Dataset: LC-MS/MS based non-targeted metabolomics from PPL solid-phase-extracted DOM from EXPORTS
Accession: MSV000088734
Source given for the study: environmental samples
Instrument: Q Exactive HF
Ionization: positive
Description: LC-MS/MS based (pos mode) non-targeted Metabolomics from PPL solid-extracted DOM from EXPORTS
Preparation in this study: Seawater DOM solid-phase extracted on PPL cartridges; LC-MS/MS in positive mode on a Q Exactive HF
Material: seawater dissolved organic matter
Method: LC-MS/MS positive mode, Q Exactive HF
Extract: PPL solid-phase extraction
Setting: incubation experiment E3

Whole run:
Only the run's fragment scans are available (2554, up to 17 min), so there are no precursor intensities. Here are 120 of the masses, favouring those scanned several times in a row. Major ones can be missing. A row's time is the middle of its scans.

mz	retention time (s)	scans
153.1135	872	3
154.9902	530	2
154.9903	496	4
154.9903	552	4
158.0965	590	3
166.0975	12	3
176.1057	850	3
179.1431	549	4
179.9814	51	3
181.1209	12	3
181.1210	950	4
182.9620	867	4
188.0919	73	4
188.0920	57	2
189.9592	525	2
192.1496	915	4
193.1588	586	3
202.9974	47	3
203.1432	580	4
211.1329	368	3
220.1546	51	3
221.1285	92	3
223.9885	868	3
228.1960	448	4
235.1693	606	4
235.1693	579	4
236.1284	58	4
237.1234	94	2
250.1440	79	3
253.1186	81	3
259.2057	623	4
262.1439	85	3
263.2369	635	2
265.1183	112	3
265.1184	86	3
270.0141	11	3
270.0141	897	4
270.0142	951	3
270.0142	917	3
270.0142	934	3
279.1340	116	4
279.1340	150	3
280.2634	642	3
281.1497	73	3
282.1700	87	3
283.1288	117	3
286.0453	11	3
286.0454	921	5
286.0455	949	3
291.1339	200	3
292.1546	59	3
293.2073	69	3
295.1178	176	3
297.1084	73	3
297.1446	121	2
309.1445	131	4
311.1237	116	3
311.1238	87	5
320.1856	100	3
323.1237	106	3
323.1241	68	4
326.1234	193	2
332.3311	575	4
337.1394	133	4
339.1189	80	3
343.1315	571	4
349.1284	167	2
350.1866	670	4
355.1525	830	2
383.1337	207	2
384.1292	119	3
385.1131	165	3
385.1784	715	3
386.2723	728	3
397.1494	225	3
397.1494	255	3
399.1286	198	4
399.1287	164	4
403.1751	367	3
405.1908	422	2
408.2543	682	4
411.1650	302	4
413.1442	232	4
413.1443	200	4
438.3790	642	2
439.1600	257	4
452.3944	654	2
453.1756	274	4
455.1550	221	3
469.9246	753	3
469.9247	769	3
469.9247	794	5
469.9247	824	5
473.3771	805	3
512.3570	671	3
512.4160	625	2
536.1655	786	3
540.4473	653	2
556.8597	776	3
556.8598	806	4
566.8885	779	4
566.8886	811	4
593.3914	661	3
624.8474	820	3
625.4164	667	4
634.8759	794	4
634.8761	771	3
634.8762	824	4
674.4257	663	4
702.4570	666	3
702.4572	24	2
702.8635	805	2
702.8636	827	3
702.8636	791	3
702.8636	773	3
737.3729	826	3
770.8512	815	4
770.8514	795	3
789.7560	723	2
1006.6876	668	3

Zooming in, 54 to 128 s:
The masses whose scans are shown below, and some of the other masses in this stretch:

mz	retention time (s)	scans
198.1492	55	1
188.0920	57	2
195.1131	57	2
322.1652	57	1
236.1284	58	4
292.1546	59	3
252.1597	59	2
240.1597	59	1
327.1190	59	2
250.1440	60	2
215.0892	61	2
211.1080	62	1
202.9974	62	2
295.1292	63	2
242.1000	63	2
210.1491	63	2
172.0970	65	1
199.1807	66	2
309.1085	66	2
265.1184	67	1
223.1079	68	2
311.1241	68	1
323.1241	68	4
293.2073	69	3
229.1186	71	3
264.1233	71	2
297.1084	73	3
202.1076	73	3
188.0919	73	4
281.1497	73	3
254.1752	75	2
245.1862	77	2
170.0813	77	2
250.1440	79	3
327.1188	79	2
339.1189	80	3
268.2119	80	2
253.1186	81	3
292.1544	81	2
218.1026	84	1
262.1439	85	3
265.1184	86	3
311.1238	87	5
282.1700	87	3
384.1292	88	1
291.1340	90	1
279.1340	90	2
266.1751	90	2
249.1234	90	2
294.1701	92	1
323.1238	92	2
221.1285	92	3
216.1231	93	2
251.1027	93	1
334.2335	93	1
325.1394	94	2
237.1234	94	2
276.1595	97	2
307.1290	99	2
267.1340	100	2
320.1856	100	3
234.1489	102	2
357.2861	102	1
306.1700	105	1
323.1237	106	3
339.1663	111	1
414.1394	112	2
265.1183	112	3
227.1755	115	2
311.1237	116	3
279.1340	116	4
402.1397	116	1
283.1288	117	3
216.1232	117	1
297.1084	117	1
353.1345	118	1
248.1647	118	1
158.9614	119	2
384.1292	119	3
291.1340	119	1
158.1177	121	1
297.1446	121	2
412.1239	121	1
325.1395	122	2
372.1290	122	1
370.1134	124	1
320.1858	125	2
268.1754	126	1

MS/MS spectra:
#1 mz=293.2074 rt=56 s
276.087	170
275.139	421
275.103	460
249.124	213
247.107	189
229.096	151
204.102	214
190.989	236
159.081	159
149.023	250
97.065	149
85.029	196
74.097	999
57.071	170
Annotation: Fragments with one fitting formula: 85.029 C4H5O2+, 74.097 C4H12N+. No formula scored well. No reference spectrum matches.

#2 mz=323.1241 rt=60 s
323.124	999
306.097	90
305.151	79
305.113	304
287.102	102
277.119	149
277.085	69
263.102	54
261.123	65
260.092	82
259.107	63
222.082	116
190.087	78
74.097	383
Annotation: Ion formula C15H19N2O6+; adduct and structure open.
Peak assignments: m/z 74.097 C4H12N+; m/z 190.087 C11H12NO2+; m/z 260.092 C14H14NO4+ loss of CH5NO2; m/z 261.123 C14H17N2O3+ loss of CH2O3; m/z 277.119 C14H17N2O4+ loss of CH2O2; m/z 305.113 C15H17N2O5+ loss of H2O; m/z 306.097 C15H16NO6+ loss of NH3; m/z 323.124 C15H19N2O6+ precursor

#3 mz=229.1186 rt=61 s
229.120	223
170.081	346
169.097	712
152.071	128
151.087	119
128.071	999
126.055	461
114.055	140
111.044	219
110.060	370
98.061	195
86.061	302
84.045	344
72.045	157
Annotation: Ion formula C10H17N2O4+; adduct and structure open.
Peak assignments: m/z 72.045 C3H6NO+; m/z 84.045 C4H6NO+; m/z 86.061 C4H8NO+; m/z 98.061 C5H8NO+; m/z 110.060 C6H8NO+; m/z 111.044 C6H7O2+; m/z 114.055 C5H8NO2+; m/z 126.055 C6H8NO2+; m/z 128.071 C6H10NO2+; m/z 151.087 C8H11N2O+ loss of C2H6O3; m/z 152.071 C8H10NO2+ loss of C2H7NO2; m/z 169.097 C8H13N2O2+ loss of C2H4O2; m/z 170.081 C8H12NO3+ loss of C2H5NO; m/z 229.120 C10H17N2O4+ precursor
Ranked candidates for C10H18N2O5 [M+H-H2O]+: CC(=O)NC1C(O)OC(C)C(O)C1NC(C)=O, p=0.07; 2,4-diacetamido-2,4,6-trideoxy-altrose, CC(=O)NC1C(C)OC(O)C(NC(C)=O)C1O, p=0.05; other, p=0.88

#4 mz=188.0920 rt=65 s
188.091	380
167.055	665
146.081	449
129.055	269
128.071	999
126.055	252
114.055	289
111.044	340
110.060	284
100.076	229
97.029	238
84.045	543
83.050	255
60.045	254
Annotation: Ion formula C8H14NO4+; adduct and structure open. Likely class: Organooxygen compounds.
Peak assignments: m/z 60.045 C2H6NO+; m/z 83.050 C5H7O+; m/z 84.045 C4H6NO+; m/z 97.029 C5H5O2+ loss of C3H9NO2; m/z 100.076 C5H10NO+ loss of C3H4O3; m/z 110.060 C6H8NO+ loss of C2H6O3; m/z 111.044 C6H7O2+ loss of C2H7NO2; m/z 114.055 C5H8NO2+ loss of C3H6O2; m/z 126.055 C6H8NO2+ loss of C2H6O2; m/z 128.071 C6H10NO2+ loss of C2H4O2; m/z 129.055 C6H9O3+ loss of C2H5NO; m/z 146.081 C6H12NO3+ loss of C2H2O; m/z 188.091 C8H14NO4+ precursor

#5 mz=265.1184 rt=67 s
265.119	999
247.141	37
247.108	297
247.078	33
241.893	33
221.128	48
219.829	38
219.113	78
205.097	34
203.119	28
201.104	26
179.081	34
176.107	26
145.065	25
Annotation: Ion formula C13H17N2O4+; adduct and structure open.
Peak assignments: m/z 145.065 C10H9O+; m/z 176.107 C11H14NO+ loss of C2H3NO3; m/z 179.081 C9H11N2O2+ loss of C4H6O2; m/z 201.104 C12H13N2O+ loss of CH2O2 + H2O; m/z 203.119 C12H15N2O+ loss of CH2O3; m/z 205.097 C11H13N2O2+ loss of C2H4O2; m/z 219.113 C12H15N2O2+ loss of CH2O2; m/z 247.108 C13H15N2O3+ loss of H2O; m/z 265.119 C13H17N2O4+ precursor

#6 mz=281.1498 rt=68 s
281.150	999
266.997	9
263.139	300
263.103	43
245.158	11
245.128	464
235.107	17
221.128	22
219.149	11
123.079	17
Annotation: Ion formula C14H21N2O4+; adduct and structure open.
Peak assignments: m/z 245.128 C14H17N2O2+ loss of 2 H2O; m/z 281.150 C14H21N2O4+ precursor
Ranked candidates for C14H20N2O4 [M+H]+: NCCCC(NC(Cc1ccccc1)C(=O)O)C(=O)O, p=0.16; 2,5-bis(propylamino)terephthalic acid, CCCNc1cc(C(=O)O)c(NCCC)cc1C(=O)O, p=0.09; other, p=0.75

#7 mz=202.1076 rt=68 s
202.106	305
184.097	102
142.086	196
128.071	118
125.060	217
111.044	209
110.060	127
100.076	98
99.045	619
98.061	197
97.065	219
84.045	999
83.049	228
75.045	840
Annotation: Ion formula C9H16NO4+; adduct and structure open.
Peak assignments: m/z 75.045 C3H7O2+; m/z 83.049 C5H7O+; m/z 84.045 C4H6NO+; m/z 97.065 C6H9O+; m/z 98.061 C5H8NO+; m/z 99.045 C5H7O2+; m/z 100.076 C5H10NO+; m/z 110.060 C6H8NO+ loss of C3H8O3; m/z 111.044 C6H7O2+ loss of C3H9NO2; m/z 125.060 C7H9O2+ loss of C2H7NO2; m/z 128.071 C6H10NO2+ loss of C3H6O2; m/z 142.086 C7H12NO2+ loss of C2H4O2; m/z 184.097 C9H14NO3+ loss of H2O; m/z 202.106 C9H16NO4+ precursor

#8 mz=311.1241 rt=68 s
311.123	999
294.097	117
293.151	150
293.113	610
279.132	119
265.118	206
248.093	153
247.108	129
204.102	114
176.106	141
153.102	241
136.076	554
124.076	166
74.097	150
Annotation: Likely formula C14H18N2O6 ([M+H]+, ion C14H19N2O6+).
Peak assignments: m/z 74.097 C4H12N+; m/z 124.076 C7H10NO+; m/z 136.076 C8H10NO+; m/z 153.102 C8H13N2O+; m/z 204.102 C12H14NO2+; m/z 247.108 C13H15N2O3+ loss of CH2O2 + H2O; m/z 248.093 C13H14NO4+ loss of CH5NO2; m/z 293.113 C14H17N2O5+ loss of H2O; m/z 294.097 C14H16NO6+ loss of NH3; m/z 311.123 C14H19N2O6+ precursor

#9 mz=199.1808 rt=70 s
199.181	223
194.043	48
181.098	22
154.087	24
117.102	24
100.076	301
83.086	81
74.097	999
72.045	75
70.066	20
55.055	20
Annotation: Likely formula C11H22N2O ([M+H]+, ion C11H23N2O+). Likely class: Organic carbonic acids and derivatives.
Peak assignments: m/z 72.045 C3H6NO+; m/z 74.097 C4H12N+; m/z 83.086 C6H11+; m/z 100.076 C5H10NO+ loss of C6H13N; m/z 199.181 C11H23N2O+ precursor
Ranked candidates for C11H22N2O [M+H]+: 3-cyclohexyl-1,1-diethylurea, CCN(CC)C(=O)NC1CCCCC1, p=0.20; other, p=0.80

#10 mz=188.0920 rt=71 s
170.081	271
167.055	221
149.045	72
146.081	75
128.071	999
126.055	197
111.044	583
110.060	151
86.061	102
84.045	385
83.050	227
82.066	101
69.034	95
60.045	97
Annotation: Ion formula C8H14NO4+; adduct and structure open. May be an in-source fragment.
Peak assignments: m/z 60.045 C2H6NO+; m/z 69.034 C4H5O+; m/z 82.066 C5H8N+; m/z 83.050 C5H7O+; m/z 84.045 C4H6NO+; m/z 86.061 C4H8NO+; m/z 110.060 C6H8NO+ loss of C2H6O3; m/z 111.044 C6H7O2+ loss of C2H7NO2; m/z 126.055 C6H8NO2+ loss of C2H6O2; m/z 128.071 C6H10NO2+ loss of C2H4O2; m/z 146.081 C6H12NO3+ loss of C2H2O; m/z 170.081 C8H12NO3+ loss of H2O

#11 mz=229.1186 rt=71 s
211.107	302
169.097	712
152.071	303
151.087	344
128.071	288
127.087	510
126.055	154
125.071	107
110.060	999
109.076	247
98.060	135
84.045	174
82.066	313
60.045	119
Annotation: Ion formula C10H17N2O4+; adduct and structure open.
Peak assignments: m/z 60.045 C2H6NO+; m/z 82.066 C5H8N+; m/z 84.045 C4H6NO+; m/z 98.060 C5H8NO+; m/z 109.076 C6H9N2+; m/z 110.060 C6H8NO+; m/z 125.071 C6H9N2O+; m/z 126.055 C6H8NO2+; m/z 127.087 C6H11N2O+; m/z 128.071 C6H10NO2+; m/z 151.087 C8H11N2O+ loss of C2H6O3; m/z 152.071 C8H10NO2+ loss of C2H7NO2; m/z 169.097 C8H13N2O2+ loss of C2H4O2
Ranked candidates for C10H18N2O5 [M+H-H2O]+: CC(=O)NC1C(O)OC(C)C(O)C1NC(C)=O, p=0.05; 2,4-diacetamido-2,4,6-trideoxy-altrose, CC(=O)NC1C(C)OC(O)C(NC(C)=O)C1O, p=0.05; other, p=0.90

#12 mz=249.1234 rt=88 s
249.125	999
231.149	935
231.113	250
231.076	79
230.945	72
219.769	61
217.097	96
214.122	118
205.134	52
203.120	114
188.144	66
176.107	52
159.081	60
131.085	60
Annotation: Best ion formula, uncertain: C13H17N2O3+.

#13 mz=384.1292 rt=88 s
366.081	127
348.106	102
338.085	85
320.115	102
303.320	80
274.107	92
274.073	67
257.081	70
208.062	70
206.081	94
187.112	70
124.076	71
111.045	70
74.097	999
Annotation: Neutral losses: CH2O2 + H2O to 320.115. Fragments with one fitting formula: 124.076 C7H10NO+, 111.045 C6H7O2+, 74.097 C4H12N+. No formula scored well. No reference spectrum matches.

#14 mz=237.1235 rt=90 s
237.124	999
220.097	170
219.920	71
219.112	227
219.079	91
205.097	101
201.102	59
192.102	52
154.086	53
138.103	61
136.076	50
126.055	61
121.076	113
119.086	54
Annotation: Ion formula C12H17N2O3+; adduct and structure open.
Peak assignments: m/z 119.086 C9H11+; m/z 121.076 C7H9N2+; m/z 126.055 C6H8NO2+; m/z 136.076 C8H10NO+; m/z 154.086 C8H12NO2+ loss of C4H5NO; m/z 192.102 C11H14NO2+ loss of CH3NO; m/z 201.102 C12H13N2O+ loss of 2 H2O; m/z 205.097 C11H13N2O2+ loss of CH4O; m/z 220.097 C12H14NO3+ loss of NH3; m/z 237.124 C12H17N2O3+ precursor

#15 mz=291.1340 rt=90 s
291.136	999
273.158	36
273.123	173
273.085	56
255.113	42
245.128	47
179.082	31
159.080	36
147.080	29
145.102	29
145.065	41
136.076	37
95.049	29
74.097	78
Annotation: Ion formula C15H19N2O4+; adduct and structure open.
Peak assignments: m/z 74.097 C4H12N+; m/z 95.049 C6H7O+; m/z 136.076 C8H10NO+; m/z 145.065 C10H9O+; m/z 145.102 C11H13+; m/z 147.080 C10H11O+; m/z 159.080 C11H11O+; m/z 179.082 C9H11N2O2+; m/z 255.113 C15H15N2O2+ loss of 2 H2O; m/z 291.136 C15H19N2O4+ precursor

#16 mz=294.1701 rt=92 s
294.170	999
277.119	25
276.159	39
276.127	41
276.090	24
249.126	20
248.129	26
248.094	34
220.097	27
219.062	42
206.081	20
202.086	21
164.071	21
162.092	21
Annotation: Best ion formula, uncertain: C16H24NO4+.
Peak assignments: m/z 162.092 C10H12NO+; m/z 164.071 C9H10NO2+; m/z 206.081 C11H12NO3+ loss of C5H12O; m/z 220.097 C12H14NO3+ loss of C4H10O; m/z 248.129 C14H18NO3+ loss of C2H6O; m/z 276.159 C16H22NO3+ loss of H2O; m/z 294.170 C16H24NO4+ precursor

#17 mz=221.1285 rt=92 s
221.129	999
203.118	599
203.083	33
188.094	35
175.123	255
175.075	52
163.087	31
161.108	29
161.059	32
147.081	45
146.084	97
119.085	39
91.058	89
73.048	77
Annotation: Likely formula C12H16N2O2 ([M+H]+, ion C12H17N2O2+).
Peak assignments: m/z 119.085 C9H11+; m/z 146.084 C9H10N2+•; m/z 147.081 C10H11O+ loss of C2H6N2O; m/z 161.108 C10H13N2+ loss of C2H4O2; m/z 163.087 C9H11N2O+ loss of C3H6O; m/z 175.075 C11H11O2+ loss of CH6N2; m/z 175.123 C11H15N2+ loss of CH2O2; m/z 203.118 C12H15N2O+ loss of H2O; m/z 221.129 C12H17N2O2+ precursor

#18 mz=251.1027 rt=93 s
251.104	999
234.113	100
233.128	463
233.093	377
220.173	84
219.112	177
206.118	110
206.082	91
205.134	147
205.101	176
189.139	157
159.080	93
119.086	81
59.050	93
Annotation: Ion formula C12H15N2O4+; adduct and structure open.

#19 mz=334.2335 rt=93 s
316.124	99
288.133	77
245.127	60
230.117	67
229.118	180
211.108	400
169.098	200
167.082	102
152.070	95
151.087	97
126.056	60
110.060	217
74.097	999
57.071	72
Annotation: Fragments with one fitting formula: 126.056 C6H8NO2+, 110.060 C6H8NO+, 74.097 C4H12N+. No formula scored well. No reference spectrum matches.

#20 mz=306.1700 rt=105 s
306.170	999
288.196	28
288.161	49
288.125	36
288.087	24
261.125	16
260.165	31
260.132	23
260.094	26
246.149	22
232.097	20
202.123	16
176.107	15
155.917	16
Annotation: Ion formula C17H24NO4+; adduct and structure open.
Peak assignments: m/z 176.107 C11H14NO+; m/z 202.123 C13H16NO+; m/z 232.097 C13H14NO3+ loss of C4H10O; m/z 246.149 C15H20NO2+ loss of C2H4O2; m/z 260.165 C16H22NO2+ loss of CH2O2; m/z 288.161 C17H22NO3+ loss of H2O; m/z 306.170 C17H24NO4+ precursor
Ranked candidates for C17H23NO4 [M+H]+: Lunacridine, COc1c(CC(O)C(C)C)c(=O)n(C)c2c(OC)cccc12, p=0.14; other, p=0.86

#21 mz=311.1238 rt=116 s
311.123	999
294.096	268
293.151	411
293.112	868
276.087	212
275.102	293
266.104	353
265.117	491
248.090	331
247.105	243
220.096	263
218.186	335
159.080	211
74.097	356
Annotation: Neutral losses: H2O + NH3 to 276.087, CH3NO to 266.104. Fragments with one fitting formula: 74.097 C4H12N+. No formula scored well. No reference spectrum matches.

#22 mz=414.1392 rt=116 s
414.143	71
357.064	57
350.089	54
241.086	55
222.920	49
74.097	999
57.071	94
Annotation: Fragments with one fitting formula: 74.097 C4H12N+. Ranked ion formulas (unconfirmed): C18H24NO10+ 0.25. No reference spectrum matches.

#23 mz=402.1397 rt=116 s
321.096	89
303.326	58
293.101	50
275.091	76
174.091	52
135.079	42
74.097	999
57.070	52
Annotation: Best ion formula, uncertain: C17H24NO10+. Another ion of the same compound would help confirm this.
Peak assignments: m/z 57.070 C4H9+; m/z 74.097 C4H12N+; m/z 174.091 C11H12NO+

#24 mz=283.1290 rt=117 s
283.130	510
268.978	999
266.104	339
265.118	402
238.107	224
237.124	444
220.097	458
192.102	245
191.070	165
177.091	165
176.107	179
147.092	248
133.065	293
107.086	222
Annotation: Best ion formula, uncertain: C13H19N2O5+.
Peak assignments: m/z 107.086 C8H11+; m/z 133.065 C9H9O+; m/z 147.092 C9H11N2+; m/z 176.107 C11H14NO+; m/z 177.091 C11H13O2+; m/z 192.102 C11H14NO2+ loss of C2H5NO3; m/z 220.097 C12H14NO3+ loss of CH5NO2; m/z 237.124 C12H17N2O3+ loss of CH2O2; m/z 238.107 C12H16NO4+ loss of CH3NO; m/z 265.118 C13H17N2O4+ loss of H2O; m/z 283.130 C13H19N2O5+ precursor

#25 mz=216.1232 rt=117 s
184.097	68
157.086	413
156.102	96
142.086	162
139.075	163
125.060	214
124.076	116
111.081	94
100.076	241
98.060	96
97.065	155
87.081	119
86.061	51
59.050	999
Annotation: Likely formula C10H17NO4 ([M+H]+, ion C10H18NO4+).
Peak assignments: m/z 59.050 C3H7O+; m/z 86.061 C4H8NO+; m/z 87.081 C5H11O+; m/z 97.065 C6H9O+; m/z 98.060 C5H8NO+; m/z 100.076 C5H10NO+; m/z 111.081 C7H11O+; m/z 124.076 C7H10NO+ loss of C3H8O3; m/z 125.060 C7H9O2+ loss of C3H9NO2; m/z 139.075 C8H11O2+ loss of C2H7NO2; m/z 142.086 C7H12NO2+ loss of C3H6O2; m/z 156.102 C8H14NO2+ loss of C2H4O2; m/z 157.086 C8H13O3+ loss of C2H5NO; m/z 184.097 C9H14NO3+ loss of CH4O

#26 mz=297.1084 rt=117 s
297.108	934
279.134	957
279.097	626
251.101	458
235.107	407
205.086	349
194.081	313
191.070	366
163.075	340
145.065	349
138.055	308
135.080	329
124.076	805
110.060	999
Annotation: Best ion formula, uncertain: C13H17N2O6+.
Peak assignments: m/z 110.060 C6H8NO+; m/z 124.076 C7H10NO+; m/z 135.080 C9H11O+; m/z 138.055 C7H8NO2+; m/z 145.065 C10H9O+; m/z 163.075 C10H11O2+; m/z 191.070 C11H11O3+; m/z 194.081 C10H12NO3+; m/z 205.086 C12H13O3+ loss of CH4N2O3; m/z 297.108 C13H17N2O6+ precursor

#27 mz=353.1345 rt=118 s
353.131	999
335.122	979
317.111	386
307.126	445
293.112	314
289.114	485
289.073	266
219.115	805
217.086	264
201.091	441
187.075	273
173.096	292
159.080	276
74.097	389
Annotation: Best ion formula, uncertain: C16H21N2O7+. This scan alone may not settle the call.

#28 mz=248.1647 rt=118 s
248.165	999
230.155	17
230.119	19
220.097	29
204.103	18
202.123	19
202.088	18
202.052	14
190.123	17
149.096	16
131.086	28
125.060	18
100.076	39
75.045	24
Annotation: Ion formula C15H22NO2+; adduct and structure open.
Peak assignments: m/z 75.045 C3H7O2+; m/z 100.076 C5H10NO+; m/z 125.060 C7H9O2+; m/z 131.086 C10H11+; m/z 149.096 C10H13O+ loss of C5H9NO; m/z 190.123 C12H16NO+ loss of C3H6O; m/z 202.123 C13H16NO+ loss of C2H6O; m/z 204.103 C12H14NO2+ loss of C3H8; m/z 230.155 C15H20NO+ loss of H2O; m/z 248.165 C15H22NO2+ precursor

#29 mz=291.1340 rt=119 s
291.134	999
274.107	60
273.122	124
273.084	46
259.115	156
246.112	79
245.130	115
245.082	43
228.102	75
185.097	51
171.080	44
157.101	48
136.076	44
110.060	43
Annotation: Ion formula C15H19N2O4+; adduct and structure open.
Peak assignments: m/z 110.060 C6H8NO+; m/z 136.076 C8H10NO+; m/z 157.101 C12H13+; m/z 171.080 C12H11O+; m/z 185.097 C13H13O+; m/z 228.102 C14H14NO2+ loss of CH5NO2; m/z 245.082 C14H13O4+ loss of CH6N2; m/z 245.130 C14H17N2O2+ loss of CH2O2; m/z 291.134 C15H19N2O4+ precursor

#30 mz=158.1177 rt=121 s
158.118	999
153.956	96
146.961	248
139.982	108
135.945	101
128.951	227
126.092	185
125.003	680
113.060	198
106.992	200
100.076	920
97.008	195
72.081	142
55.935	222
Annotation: Likely formula C8H15NO2 ([M+H]+, ion C8H16NO2+).

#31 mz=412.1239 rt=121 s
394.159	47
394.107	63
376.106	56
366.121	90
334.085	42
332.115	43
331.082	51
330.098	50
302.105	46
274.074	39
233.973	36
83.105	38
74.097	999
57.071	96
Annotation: Best ion formula, uncertain: C22H23ClN3OS+. Another ion of the same compound would help confirm this.
Peak assignments: m/z 57.071 C4H9+; m/z 74.097 C4H12N+

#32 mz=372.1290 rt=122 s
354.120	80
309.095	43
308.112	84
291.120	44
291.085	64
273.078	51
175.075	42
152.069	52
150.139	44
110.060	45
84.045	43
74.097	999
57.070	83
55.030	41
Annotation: Likely formula C16H21NO9 ([M+H]+, ion C16H22NO9+). This scan alone may not settle the call.
Peak assignments: m/z 57.070 C4H9+; m/z 74.097 C4H12N+; m/z 84.045 C4H6NO+; m/z 110.060 C6H8NO+; m/z 175.075 C11H11O2+; m/z 273.078 C15H13O5+; m/z 354.120 C16H20NO8+ loss of H2O

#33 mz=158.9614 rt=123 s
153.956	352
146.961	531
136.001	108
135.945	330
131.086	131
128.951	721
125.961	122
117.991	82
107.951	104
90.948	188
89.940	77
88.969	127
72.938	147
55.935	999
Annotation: Likely salt cluster ion.

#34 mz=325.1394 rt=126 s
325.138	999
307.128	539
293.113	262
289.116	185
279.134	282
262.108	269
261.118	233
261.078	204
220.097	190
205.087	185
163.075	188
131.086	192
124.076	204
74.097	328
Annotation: Neutral losses: CH2O2 to 279.134. Fragments with one fitting formula: 131.086 C10H11+, 124.076 C7H10NO+. No formula scored well. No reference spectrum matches.

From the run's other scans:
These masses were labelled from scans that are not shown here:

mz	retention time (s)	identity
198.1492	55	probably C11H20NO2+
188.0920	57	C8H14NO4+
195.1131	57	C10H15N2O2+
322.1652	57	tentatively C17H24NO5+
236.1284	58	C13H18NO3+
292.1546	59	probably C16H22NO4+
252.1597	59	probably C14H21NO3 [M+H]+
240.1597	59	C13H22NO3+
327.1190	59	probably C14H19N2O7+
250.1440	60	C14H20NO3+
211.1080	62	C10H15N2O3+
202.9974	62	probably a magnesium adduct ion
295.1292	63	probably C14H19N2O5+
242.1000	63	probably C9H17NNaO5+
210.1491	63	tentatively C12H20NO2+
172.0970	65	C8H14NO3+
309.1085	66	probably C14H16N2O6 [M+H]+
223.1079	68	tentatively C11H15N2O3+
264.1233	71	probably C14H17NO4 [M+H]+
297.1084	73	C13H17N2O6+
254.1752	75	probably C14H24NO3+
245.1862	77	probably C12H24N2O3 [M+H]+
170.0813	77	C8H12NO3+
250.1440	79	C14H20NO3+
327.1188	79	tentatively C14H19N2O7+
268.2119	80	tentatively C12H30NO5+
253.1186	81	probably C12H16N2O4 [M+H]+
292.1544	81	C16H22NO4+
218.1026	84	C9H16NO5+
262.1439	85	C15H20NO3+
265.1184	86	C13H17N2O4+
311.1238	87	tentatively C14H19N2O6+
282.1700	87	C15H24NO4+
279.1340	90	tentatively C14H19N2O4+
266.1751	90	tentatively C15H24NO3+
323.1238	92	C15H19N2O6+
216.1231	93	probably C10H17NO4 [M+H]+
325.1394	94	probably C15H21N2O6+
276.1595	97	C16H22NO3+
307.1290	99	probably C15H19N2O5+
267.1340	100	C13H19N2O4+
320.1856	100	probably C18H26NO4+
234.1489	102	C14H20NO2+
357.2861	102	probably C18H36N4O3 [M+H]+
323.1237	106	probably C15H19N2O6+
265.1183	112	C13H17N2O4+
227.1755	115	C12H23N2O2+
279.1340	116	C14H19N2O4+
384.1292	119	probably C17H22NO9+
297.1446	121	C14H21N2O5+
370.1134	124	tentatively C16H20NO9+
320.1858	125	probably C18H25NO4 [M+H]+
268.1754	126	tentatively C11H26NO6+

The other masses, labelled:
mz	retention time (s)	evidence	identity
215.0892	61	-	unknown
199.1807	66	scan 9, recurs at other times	probably C11H22N2O [M+H]+ (perhaps background, or a peak's tail)
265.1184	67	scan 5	C13H17N2O4+
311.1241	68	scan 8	probably C14H18N2O6 [M+H]+
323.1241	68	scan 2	C15H19N2O6+
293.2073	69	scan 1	unknown
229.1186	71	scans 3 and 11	C10H17N2O4+
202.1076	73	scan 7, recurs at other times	C9H16NO4+ (perhaps background, or a peak's tail)
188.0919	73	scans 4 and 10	C8H14NO4+
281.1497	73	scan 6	C14H21N2O4+
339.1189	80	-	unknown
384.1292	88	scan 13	unknown
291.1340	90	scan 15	C15H19N2O4+
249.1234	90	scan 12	tentatively C13H17N2O3+
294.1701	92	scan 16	tentatively C16H24NO4+
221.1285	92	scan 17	probably C12H16N2O2 [M+H]+
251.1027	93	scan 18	probably C12H15N2O4+
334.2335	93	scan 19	unknown
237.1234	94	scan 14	C12H17N2O3+
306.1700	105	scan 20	C17H24NO4+
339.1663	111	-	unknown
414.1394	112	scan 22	unknown
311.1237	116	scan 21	unknown
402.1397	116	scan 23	tentatively C17H24NO10+
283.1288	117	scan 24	tentatively C13H19N2O5+
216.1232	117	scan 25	probably C10H17NO4 [M+H]+
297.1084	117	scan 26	tentatively C13H17N2O6+
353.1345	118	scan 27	tentatively C16H21N2O7+
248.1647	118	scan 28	C15H22NO2+
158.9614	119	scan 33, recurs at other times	probably a salt cluster ion (perhaps background, or a peak's tail)
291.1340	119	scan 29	C15H19N2O4+
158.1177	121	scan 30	probably C8H15NO2 [M+H]+
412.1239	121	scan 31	tentatively C22H23ClN3OS+
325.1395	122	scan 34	unknown
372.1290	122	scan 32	probably C16H21NO9 [M+H]+